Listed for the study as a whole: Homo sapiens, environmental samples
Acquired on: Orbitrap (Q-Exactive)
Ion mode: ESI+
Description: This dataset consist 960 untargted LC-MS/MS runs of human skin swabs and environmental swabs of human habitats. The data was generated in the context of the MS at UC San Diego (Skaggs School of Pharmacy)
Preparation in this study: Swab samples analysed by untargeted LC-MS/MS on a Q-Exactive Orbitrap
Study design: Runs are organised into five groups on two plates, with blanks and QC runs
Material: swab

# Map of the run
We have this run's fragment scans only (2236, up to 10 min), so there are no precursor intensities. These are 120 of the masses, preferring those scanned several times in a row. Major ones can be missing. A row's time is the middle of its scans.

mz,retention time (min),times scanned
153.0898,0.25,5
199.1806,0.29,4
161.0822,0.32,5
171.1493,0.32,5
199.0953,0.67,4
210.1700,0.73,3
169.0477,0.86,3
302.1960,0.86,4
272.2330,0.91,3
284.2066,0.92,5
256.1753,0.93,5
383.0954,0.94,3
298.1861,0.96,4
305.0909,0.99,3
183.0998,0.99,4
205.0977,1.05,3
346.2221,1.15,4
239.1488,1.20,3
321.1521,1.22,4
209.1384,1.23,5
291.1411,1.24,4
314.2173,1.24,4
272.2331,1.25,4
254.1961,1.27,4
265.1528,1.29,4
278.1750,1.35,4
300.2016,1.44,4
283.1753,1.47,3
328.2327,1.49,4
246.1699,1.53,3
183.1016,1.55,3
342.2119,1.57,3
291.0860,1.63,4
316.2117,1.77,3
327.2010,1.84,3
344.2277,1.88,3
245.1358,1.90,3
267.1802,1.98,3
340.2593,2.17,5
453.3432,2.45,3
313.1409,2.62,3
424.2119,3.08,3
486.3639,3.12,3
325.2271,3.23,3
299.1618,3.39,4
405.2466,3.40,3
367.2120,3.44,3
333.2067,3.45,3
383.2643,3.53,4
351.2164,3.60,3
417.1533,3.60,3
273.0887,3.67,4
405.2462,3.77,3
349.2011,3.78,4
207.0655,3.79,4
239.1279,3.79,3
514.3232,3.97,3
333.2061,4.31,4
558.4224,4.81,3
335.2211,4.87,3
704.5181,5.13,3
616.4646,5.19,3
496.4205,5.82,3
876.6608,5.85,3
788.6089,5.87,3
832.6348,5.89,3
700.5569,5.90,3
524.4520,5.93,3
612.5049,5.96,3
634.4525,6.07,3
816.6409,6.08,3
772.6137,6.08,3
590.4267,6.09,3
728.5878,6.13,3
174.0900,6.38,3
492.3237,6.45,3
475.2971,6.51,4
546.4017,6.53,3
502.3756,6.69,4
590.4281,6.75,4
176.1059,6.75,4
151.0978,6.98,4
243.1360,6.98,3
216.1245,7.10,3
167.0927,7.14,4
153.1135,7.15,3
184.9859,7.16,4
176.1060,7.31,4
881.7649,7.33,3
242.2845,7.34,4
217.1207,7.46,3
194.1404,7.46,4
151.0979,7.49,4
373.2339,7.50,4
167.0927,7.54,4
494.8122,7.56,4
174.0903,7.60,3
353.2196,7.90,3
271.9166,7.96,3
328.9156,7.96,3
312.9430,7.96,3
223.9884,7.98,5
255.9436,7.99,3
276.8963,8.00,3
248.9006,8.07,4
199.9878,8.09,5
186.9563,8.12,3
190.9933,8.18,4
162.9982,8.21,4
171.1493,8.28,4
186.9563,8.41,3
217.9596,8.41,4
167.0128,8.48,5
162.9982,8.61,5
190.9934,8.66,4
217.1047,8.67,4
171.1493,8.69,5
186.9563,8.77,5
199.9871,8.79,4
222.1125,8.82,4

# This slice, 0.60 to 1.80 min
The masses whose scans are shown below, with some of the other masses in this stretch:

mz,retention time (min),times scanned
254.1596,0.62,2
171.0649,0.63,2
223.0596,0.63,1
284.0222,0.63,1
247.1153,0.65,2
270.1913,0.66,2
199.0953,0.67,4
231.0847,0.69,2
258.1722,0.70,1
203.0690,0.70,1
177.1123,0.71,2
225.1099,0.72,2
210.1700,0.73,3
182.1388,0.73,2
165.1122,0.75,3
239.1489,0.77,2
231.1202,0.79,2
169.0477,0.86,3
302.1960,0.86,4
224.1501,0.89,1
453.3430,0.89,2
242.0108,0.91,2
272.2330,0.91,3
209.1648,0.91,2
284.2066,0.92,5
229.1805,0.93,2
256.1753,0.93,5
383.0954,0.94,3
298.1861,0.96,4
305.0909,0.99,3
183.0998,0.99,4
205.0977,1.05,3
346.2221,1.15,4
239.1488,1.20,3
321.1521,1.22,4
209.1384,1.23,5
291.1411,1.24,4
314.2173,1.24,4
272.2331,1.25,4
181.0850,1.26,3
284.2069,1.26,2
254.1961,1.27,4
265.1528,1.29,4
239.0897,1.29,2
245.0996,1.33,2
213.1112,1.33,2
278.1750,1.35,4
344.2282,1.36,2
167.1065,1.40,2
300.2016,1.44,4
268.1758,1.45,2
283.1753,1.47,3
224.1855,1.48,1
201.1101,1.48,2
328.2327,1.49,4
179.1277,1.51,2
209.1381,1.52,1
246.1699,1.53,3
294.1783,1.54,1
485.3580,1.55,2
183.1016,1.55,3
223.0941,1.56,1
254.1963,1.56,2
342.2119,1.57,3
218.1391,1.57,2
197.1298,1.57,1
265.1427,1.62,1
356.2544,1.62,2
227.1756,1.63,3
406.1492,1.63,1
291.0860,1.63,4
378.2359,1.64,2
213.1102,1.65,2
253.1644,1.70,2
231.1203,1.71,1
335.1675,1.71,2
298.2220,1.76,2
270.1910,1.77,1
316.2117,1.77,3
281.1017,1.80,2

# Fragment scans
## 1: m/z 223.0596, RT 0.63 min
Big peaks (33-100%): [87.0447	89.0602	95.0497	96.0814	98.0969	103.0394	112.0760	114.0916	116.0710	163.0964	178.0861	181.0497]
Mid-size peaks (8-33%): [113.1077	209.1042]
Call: Mass differences fit C2H2O to 181.0497. By mass alone: 116.0710 C5H10NO2+, 103.0394 C4H7O3+, 95.0497 C6H7O+, 89.0602 C4H9O2+, 87.0447 C4H7O2+. Possible markers: 89.0602 (polyethylene glycol unit).

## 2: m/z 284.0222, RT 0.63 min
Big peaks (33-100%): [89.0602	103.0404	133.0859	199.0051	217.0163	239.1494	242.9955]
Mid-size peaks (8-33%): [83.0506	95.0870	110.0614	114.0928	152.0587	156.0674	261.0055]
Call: Unassigned.

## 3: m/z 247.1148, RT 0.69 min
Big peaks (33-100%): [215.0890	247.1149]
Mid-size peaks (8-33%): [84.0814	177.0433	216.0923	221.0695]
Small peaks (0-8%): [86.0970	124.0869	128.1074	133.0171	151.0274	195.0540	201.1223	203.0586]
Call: Mass differences fit CH4O to 215.0890.

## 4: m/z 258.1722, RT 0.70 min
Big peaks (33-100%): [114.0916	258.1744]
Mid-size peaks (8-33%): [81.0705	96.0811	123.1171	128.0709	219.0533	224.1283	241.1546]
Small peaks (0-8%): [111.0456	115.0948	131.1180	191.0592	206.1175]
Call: Best ion formula, uncertain: C10H26NO6+. The selected precursor is its M+2 isotope peak. Confidence 0.50.

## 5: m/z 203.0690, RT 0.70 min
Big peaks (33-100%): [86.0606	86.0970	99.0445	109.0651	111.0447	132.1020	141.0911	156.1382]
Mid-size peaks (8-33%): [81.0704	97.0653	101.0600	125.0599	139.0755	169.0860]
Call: By mass alone: 141.0911 C8H13O2+, 125.0599 C7H9O2+, 111.0447 C6H7O2+, 109.0651 C7H9O+, 101.0600 C5H9O2+, 99.0445 C5H7O2+, 97.0653 C6H9O+, 86.0970 C5H12N+, 86.0606 C4H8NO+, 81.0704 C6H9+. Possible markers: 86.0970 (leucine or isoleucine immonium).

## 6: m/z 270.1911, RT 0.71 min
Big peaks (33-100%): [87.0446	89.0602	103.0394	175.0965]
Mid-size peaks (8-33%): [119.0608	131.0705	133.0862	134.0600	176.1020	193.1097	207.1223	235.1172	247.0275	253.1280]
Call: Ion C11H28NO6+, likely [M+NH4]+ of C11H24O6; structure open. This scan alone may not settle the call. Confidence 0.74.
Peak assignments: 87.0446 C4H7O2+; 89.0602 C4H9O2+; 103.0394 C4H7O3+; 131.0705 C6H11O3+; 175.0965 C8H15O4+; 207.1223 C9H19O5+

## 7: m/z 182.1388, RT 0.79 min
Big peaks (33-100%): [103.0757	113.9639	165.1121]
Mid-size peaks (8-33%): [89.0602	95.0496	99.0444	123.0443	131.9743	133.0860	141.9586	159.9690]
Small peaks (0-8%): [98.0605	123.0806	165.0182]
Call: [M+NH4]+ of C7H16O4; best candidate, uncertain: Triethylene glycol monomethyl ether, COCCOCCOCCO. Confidence 0.65.
Possible structures for C7H16O4 [M+NH4]+ (probability): Triethylene glycol monomethyl ether, COCCOCCOCCO: 65%; not listed: 35%
Peak assignments: 89.0602 C4H9O2+; 95.0496 C6H7O+; 99.0444 C5H7O2+; 103.0757 C5H11O2+; 165.1121 C7H17O4+ loss of NH3

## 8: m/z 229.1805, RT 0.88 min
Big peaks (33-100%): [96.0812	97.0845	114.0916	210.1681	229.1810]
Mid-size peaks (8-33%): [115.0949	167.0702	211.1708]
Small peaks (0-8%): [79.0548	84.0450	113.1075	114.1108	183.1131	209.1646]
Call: No confident match or formula.

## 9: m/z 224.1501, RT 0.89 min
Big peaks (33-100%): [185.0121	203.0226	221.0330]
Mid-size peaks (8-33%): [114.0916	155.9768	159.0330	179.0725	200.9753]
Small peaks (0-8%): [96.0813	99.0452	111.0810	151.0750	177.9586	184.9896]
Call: Best ion formula, uncertain: C9H22NO5+. Another ion of the same compound would help confirm this. Some main peaks are unassigned, so the spectrum may be mixed.

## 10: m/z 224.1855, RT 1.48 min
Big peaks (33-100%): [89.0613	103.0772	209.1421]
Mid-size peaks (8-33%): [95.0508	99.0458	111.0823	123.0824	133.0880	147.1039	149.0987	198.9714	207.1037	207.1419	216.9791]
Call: Best ion formula, uncertain: C10H26NO4+. The call may need more than this one scan. Some main peaks are unassigned, so the spectrum may be mixed.

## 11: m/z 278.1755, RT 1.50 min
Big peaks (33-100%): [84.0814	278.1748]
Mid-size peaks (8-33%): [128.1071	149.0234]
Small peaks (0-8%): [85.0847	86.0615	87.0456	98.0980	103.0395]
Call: Ion C16H24NO3+, likely [M+H]+ of C16H23NO3; structure open. Confidence 0.87.
Possible structures for C16H23NO3 [M+H]+ (probability): COc1ccc(C2CC(O)CC3CCCCN32)cc1O: 28%; OCc1ccc(C2CC(O)CC3CCCCN32)cc1O: 4%; not listed: 68%
Peak assignments: 84.0814 C5H10N+; 103.0395 C4H7O3+; 128.1071 C7H14NO+; 149.0234 C8H5O3+; 278.1748 precursor

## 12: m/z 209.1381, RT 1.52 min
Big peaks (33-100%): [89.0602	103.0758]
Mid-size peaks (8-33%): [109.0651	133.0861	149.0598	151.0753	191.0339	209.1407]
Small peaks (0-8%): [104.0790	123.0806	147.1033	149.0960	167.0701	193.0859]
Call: [M+H]+ of C9H20O5; best candidate, uncertain: COCCOCCOCCOCCO. Confidence 0.54.
Possible structures for C9H20O5 [M+H]+ (probability): COCCOCCOCCOCCO: 54%; not listed: 46%
Peak assignments: 89.0602 C4H9O2+; 103.0758 C5H11O2+; 109.0651 C7H9O+; 123.0806 C8H11O+; 209.1407 precursor

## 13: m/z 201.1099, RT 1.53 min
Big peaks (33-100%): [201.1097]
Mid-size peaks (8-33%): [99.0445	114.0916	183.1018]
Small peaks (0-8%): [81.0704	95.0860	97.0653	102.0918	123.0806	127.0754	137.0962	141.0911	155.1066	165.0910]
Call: By mass alone: 127.0754 C7H11O2+.

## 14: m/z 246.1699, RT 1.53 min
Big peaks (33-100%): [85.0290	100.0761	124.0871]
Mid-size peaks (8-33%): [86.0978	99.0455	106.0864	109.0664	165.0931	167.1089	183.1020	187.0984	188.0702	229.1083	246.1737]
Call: Ion formula C12H24NO4+; adduct and structure open. This scan alone may not settle the call. Confidence 0.92.
Peak assignments: 85.0290 C4H5O2+; 183.1020 C10H15O3+

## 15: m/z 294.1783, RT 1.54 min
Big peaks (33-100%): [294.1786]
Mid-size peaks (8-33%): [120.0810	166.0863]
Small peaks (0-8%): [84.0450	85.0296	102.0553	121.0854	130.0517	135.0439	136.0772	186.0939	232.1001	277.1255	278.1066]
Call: Best ion formula, uncertain: C13H25N3NaO3+. Another ion of the same compound would help confirm this. Confidence 0.89.
Peak assignments: 84.0450 C4H6NO+; 102.0553 C4H8NO2+; 120.0810 C8H10N+; 135.0439 C8H7O2+; 166.0863 C9H12NO2+; 294.1786 precursor

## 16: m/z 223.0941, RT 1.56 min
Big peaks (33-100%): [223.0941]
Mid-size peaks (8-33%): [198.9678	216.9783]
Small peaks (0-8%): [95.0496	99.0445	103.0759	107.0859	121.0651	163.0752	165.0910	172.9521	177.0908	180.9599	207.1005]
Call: Ion C10H16NaO4+, likely [M+Na]+ of C10H16O4; structure open.

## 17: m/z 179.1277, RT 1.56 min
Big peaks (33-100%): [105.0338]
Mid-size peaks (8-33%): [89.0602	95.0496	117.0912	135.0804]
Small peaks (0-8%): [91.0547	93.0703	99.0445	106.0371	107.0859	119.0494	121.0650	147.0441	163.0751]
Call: Best ion formula, uncertain: C8H19O4+. Some main peaks are unassigned, so the spectrum may be mixed.

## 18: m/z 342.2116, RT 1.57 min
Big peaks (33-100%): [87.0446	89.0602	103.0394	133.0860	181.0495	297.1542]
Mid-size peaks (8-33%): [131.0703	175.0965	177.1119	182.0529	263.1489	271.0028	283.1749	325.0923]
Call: Best ion formula, uncertain: C14H32NO8+. Confidence 0.67.
Peak assignments: 87.0446 C4H7O2+; 89.0602 C4H9O2+; 103.0394 C4H7O3+; 131.0703 C6H11O3+; 175.0965 C8H15O4+; 177.1119 C8H17O4+; 181.0495 C9H9O4+; 263.1489 C12H23O6+; 283.1749 C12H27O7+ loss of C2H5NO; 297.1542 C12H25O8+ loss of C2H7N

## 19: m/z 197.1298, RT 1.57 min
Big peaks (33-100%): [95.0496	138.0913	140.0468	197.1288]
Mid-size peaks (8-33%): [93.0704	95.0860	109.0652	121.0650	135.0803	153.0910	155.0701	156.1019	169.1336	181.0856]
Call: Best ion formula, uncertain: C10H17N2O2+. Confidence 0.83.
Peak assignments: 93.0704 C7H9+; 95.0496 C6H7O+; 95.0860 C7H11+; 109.0652 C7H9O+ loss of C3H8N2O; 121.0650 C8H9O+ loss of C2H8N2O; 135.0803 C9H11O+ loss of CH6N2O; 138.0913 C8H12NO+ loss of C2H5NO; 153.0910 C9H13O2+ loss of CH4N2; 156.1019 C8H14NO2+ loss of C2H3N; 169.1336 C9H17N2O+ loss of CO; 197.1288 precursor

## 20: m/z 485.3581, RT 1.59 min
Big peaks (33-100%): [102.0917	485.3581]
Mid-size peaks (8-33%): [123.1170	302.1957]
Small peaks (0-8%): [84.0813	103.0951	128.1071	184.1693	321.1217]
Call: Likely CC1(C)CC(OC(=O)CCC(=O)OC2CC(C)(C)N(CCO)C(C)(C)C2)CC(C)(C)N1CCO (C26H48N2O6, [M+H]+). Confidence 0.72.
Possible structures for C26H48N2O6 [M+H]+ (probability): CC1(C)CC(OC(=O)CCC(=O)OC2CC(C)(C)N(CCO)C(C)(C)C2)CC(C)(C)N1CCO: 72%; CCON1C(C)(C)CC(OC(=O)CCC(=O)OC2CC(C)(C)N(OCC)C(C)(C)C2)CC1(C)C: 4%; not listed: 24%
Peak assignments: 84.0813 C5H10N+ tetrahydropyridinium (piperidine type); 102.0917 C5H12NO+; 123.1170 C9H15+; 128.1071 C7H14NO+; 184.1693 C11H22NO+; 302.1957 C15H28NO5+; 485.3581 precursor

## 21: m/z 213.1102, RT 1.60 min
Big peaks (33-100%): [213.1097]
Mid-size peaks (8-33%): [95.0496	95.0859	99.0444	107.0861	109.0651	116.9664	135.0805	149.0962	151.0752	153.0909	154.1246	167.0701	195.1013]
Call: Best ion formula, uncertain: C9H18NaO4+. The call may need more than this one scan.

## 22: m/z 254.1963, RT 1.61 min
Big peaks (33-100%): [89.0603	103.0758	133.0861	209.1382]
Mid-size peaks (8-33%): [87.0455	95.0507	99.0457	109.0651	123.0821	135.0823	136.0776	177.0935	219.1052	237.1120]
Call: Ion C11H28NO5+, likely [M+NH4]+ of C11H24O5; structure open.

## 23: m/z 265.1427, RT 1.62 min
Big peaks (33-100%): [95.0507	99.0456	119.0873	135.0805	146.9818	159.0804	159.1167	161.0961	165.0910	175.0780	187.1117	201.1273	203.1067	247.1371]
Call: Mass differences fit CH2O2 + H2O to 201.1273. By mass alone: 159.1167 C12H15+, 135.0805 C9H11O+.

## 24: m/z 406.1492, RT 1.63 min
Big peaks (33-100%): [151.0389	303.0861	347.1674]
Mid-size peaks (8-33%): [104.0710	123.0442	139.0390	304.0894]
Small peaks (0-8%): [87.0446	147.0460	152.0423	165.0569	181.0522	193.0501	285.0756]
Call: Ion C20H24NO8+, likely [M+H]+ of C20H23NO8; structure open. Confidence 0.75.
Possible structures for C20H23NO8 [M+H]+ (probability): O=C(O)CCCNCc1c(O)cc(O)c2c1OC(c1ccc(O)c(O)c1)C(O)C2 (in silico): 14%; not listed: 86%
Peak assignments: 87.0446 C4H7O2+; 104.0710 C4H10NO2+; 123.0442 C7H7O2+; 139.0390 C7H7O3+; 151.0389 C8H7O3+; 193.0501 C10H9O4+; 285.0756 C16H13O5+; 303.0861 C16H15O6+

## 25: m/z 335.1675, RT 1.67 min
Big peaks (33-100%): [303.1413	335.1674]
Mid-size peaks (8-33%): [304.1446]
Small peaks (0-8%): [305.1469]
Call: Ion C13H28NaO8+, likely [M+Na]+ of C13H28O8; structure open. Another ion of the same compound would help confirm this. Confidence 0.85.
Peak assignments: 303.1413 C12H24NaO7+ loss of CH4O; 335.1674 precursor

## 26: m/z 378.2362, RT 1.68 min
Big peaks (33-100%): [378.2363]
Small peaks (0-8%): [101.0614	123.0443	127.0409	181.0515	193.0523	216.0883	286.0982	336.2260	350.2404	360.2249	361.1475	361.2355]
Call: Ion C18H33N3NaO4+, likely [M+Na]+ of C18H33N3O4; structure open.

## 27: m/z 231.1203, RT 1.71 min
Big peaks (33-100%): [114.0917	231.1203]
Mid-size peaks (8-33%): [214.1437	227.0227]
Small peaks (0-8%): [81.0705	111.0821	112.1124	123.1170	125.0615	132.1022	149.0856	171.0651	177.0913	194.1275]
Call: Ion formula C9H20NaO5+; adduct and structure open. Another ion of the same compound would help confirm this.

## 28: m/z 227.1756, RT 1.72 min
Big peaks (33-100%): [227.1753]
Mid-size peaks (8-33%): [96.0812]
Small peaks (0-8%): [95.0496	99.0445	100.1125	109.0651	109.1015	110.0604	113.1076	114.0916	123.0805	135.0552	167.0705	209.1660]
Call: Best ion formula, uncertain: C12H23N2O2+. Confidence 0.80.
Peak assignments: 95.0496 C6H7O+; 96.0812 C6H10N+; 99.0445 C5H7O2+; 100.1125 C6H14N+; 109.0651 C7H9O+; 109.1015 C8H13+; 110.0604 C6H8NO+; 113.1076 C6H13N2+; 114.0916 C6H12NO+; 123.0805 C8H11O+; 209.1660 C12H21N2O+ loss of H2O; 227.1753 precursor

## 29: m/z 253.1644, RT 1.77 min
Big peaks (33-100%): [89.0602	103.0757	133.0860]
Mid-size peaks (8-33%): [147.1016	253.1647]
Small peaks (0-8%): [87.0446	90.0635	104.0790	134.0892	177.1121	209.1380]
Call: Ion formula C11H25O6+; adduct and structure open. Confidence 1.00. Likely class: Organooxygen compounds.
Peak assignments: 89.0602 C4H9O2+; 103.0757 C5H11O2+; 147.1016 C7H15O3+; 177.1121 C8H17O4+ loss of C3H8O2; 253.1647 precursor

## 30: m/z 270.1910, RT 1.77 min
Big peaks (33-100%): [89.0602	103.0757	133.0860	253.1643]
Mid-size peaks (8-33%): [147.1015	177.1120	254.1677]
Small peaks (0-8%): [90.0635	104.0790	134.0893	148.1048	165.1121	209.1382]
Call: [M+NH4]+ of C11H24O6: 2,5,8,11,14-Pentaoxahexadecan-16-ol, COCCOCCOCCOCCOCCO. Confidence 0.95. Likely class: Organooxygen compounds.
Possible structures for C11H24O6 [M+NH4]+ (probability): 2,5,8,11,14-Pentaoxahexadecan-16-ol, COCCOCCOCCOCCOCCO: 95%; not listed: 5%
Peak assignments: 89.0602 C4H9O2+; 103.0757 C5H11O2+; 147.1015 C7H15O3+; 177.1120 C8H17O4+; 253.1643 C11H25O6+ loss of NH3

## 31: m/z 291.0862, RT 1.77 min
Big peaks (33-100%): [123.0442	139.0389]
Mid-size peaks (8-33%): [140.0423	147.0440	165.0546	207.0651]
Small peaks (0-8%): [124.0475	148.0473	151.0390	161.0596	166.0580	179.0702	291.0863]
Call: [M+H]+, C15H14O6, Oc1cc(O)c2c(c1)OC(c1ccc(O)c(O)c1)C(O)C2, epicatechin [level 2] The isomer 3`,4,4`,5,7-Pentahydroxyflavan (Oc1cc(O)c2c(c1)OC(c1ccc(O)c(O)c1)CC2O) fits about as well.
Peak assignments: 123.0442 C7H7O2+; 139.0389 C7H7O3+; 147.0440 C9H7O2+; 151.0390 C8H7O3+; 161.0596 C10H9O2+; 165.0546 C9H9O3+; 179.0702 C10H11O3+; 207.0651 C11H11O4+ loss of C4H4O2; 291.0863 precursor

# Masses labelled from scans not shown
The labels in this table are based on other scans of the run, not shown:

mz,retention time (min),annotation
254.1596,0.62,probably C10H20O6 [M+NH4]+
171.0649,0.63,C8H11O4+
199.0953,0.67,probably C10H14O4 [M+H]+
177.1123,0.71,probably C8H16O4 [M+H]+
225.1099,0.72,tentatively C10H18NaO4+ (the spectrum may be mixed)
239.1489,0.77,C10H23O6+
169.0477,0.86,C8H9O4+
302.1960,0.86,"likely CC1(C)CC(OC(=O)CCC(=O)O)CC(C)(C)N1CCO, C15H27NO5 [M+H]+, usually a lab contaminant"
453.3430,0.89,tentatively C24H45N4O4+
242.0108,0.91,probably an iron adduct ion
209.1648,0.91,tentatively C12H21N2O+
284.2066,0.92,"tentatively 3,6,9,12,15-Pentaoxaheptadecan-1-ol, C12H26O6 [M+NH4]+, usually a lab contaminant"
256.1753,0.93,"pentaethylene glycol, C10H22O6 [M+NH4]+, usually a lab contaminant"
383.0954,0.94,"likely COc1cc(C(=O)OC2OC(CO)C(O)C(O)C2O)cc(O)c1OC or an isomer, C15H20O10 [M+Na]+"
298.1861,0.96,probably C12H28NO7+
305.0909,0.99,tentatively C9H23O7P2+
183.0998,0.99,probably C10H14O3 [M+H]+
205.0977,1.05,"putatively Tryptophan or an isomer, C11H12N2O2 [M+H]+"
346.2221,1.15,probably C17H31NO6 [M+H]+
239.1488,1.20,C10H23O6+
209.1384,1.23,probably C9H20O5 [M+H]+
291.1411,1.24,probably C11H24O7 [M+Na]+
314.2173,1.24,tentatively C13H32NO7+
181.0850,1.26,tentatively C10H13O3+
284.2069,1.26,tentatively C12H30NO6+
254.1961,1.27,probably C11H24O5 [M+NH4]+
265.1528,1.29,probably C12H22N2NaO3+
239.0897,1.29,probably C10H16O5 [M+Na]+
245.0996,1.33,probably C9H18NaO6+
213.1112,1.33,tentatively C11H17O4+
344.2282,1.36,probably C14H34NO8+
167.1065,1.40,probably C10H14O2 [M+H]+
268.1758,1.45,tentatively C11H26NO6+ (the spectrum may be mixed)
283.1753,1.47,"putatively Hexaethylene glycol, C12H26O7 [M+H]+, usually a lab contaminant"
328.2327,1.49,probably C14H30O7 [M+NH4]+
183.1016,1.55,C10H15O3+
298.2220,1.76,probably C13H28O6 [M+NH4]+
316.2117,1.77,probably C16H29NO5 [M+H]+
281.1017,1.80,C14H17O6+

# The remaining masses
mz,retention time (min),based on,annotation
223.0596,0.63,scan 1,unknown
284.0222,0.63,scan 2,unknown
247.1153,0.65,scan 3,unknown
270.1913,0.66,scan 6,probably C11H24O6 [M+NH4]+
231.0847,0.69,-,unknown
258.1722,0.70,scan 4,perhaps an isotope peak of C10H26NO6+
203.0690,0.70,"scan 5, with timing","probably [M+K]+ of the molecule that gives 182.1388 (tentatively Triethylene glycol monomethyl ether), usually a lab contaminant"
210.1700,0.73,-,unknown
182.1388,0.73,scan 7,"tentatively Triethylene glycol monomethyl ether, C7H16O4 [M+NH4]+, usually a lab contaminant"
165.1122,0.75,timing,"probably [M+H]+ of the molecule that gives 182.1388 (tentatively Triethylene glycol monomethyl ether), usually a lab contaminant"
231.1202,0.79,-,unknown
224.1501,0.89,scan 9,tentatively C9H22NO5+ (the spectrum may be mixed)
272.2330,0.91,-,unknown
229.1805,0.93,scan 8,unknown
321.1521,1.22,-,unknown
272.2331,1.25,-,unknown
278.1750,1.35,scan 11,probably C16H23NO3 [M+H]+
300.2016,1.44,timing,"probably [M+NH4]+ of the molecule that gives 283.1753 (putatively Hexaethylene glycol), usually a lab contaminant"
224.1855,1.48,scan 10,tentatively C10H26NO4+ (the spectrum may be mixed)
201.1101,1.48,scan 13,unknown
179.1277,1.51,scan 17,tentatively C8H19O4+ (the spectrum may be mixed)
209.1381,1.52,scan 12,"tentatively COCCOCCOCCOCCO, C9H20O5 [M+H]+, usually a lab contaminant"
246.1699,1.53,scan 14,probably C12H24NO4+
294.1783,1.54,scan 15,tentatively C13H25N3NaO3+
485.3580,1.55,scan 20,"likely CC1(C)CC(OC(=O)CCC(=O)OC2CC(C)(C)N(CCO)C(C)(C)C2)CC(C)(C)N1CCO, C26H48N2O6 [M+H]+, usually a lab contaminant"
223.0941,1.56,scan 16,probably C10H16O4 [M+Na]+
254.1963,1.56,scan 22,probably C11H24O5 [M+NH4]+
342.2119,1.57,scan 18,tentatively C14H32NO8+
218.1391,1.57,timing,probably [M+NH4]+ of the molecule that gives 223.0941 (C10H16O4)
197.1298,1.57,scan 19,tentatively C10H17N2O2+
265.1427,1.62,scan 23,unknown
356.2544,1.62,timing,probably [M+H]+ of the molecule that gives 378.2359 (C18H33N3O4)
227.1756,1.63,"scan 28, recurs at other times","tentatively C12H23N2O2+ (perhaps background, or a peak's tail)"
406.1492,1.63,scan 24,probably C20H23NO8 [M+H]+
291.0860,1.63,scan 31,"putatively epicatechin or an isomer, C15H14O6 [M+H]+"
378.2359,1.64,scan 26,probably C18H33N3O4 [M+Na]+
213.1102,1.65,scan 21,tentatively C9H18NaO4+
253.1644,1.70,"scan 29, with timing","probably [M+H]+ of the molecule that gives 270.1910 (2,5,8,11,14-Pentaoxahexadecan-16-ol), usually a lab contaminant"
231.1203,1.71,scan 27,probably C9H20NaO5+
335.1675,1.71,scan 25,probably C13H28O8 [M+Na]+
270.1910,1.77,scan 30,"2,5,8,11,14-Pentaoxahexadecan-16-ol, C11H24O6 [M+NH4]+, usually a lab contaminant"

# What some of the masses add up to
- At 0.73 min, 3 masses probably come from one molecule, tentatively Triethylene glycol monomethyl ether (C7H16O4), usually a lab contaminant: 182.1388 [M+NH4]+, 165.1122 [M+H]+ and 203.0690 [M+K]+.
- At 1.47 min, 2 masses probably come from one molecule, putatively Hexaethylene glycol (C12H26O7), usually a lab contaminant: 283.1753 [M+H]+ and 300.2016 [M+NH4]+.
- At 1.56 min, 2 masses probably come from one molecule, C10H16O4: 223.0941 [M+Na]+ and 218.1391 [M+NH4]+.
- At 1.64 min, 2 masses probably come from one molecule, C18H33N3O4: 378.2359 [M+Na]+ and 356.2544 [M+H]+.
- At 1.77 min, 2 masses probably come from one molecule, 2,5,8,11,14-Pentaoxahexadecan-16-ol (C11H24O6), usually a lab contaminant: 270.1910 [M+NH4]+ and 253.1644 [M+H]+.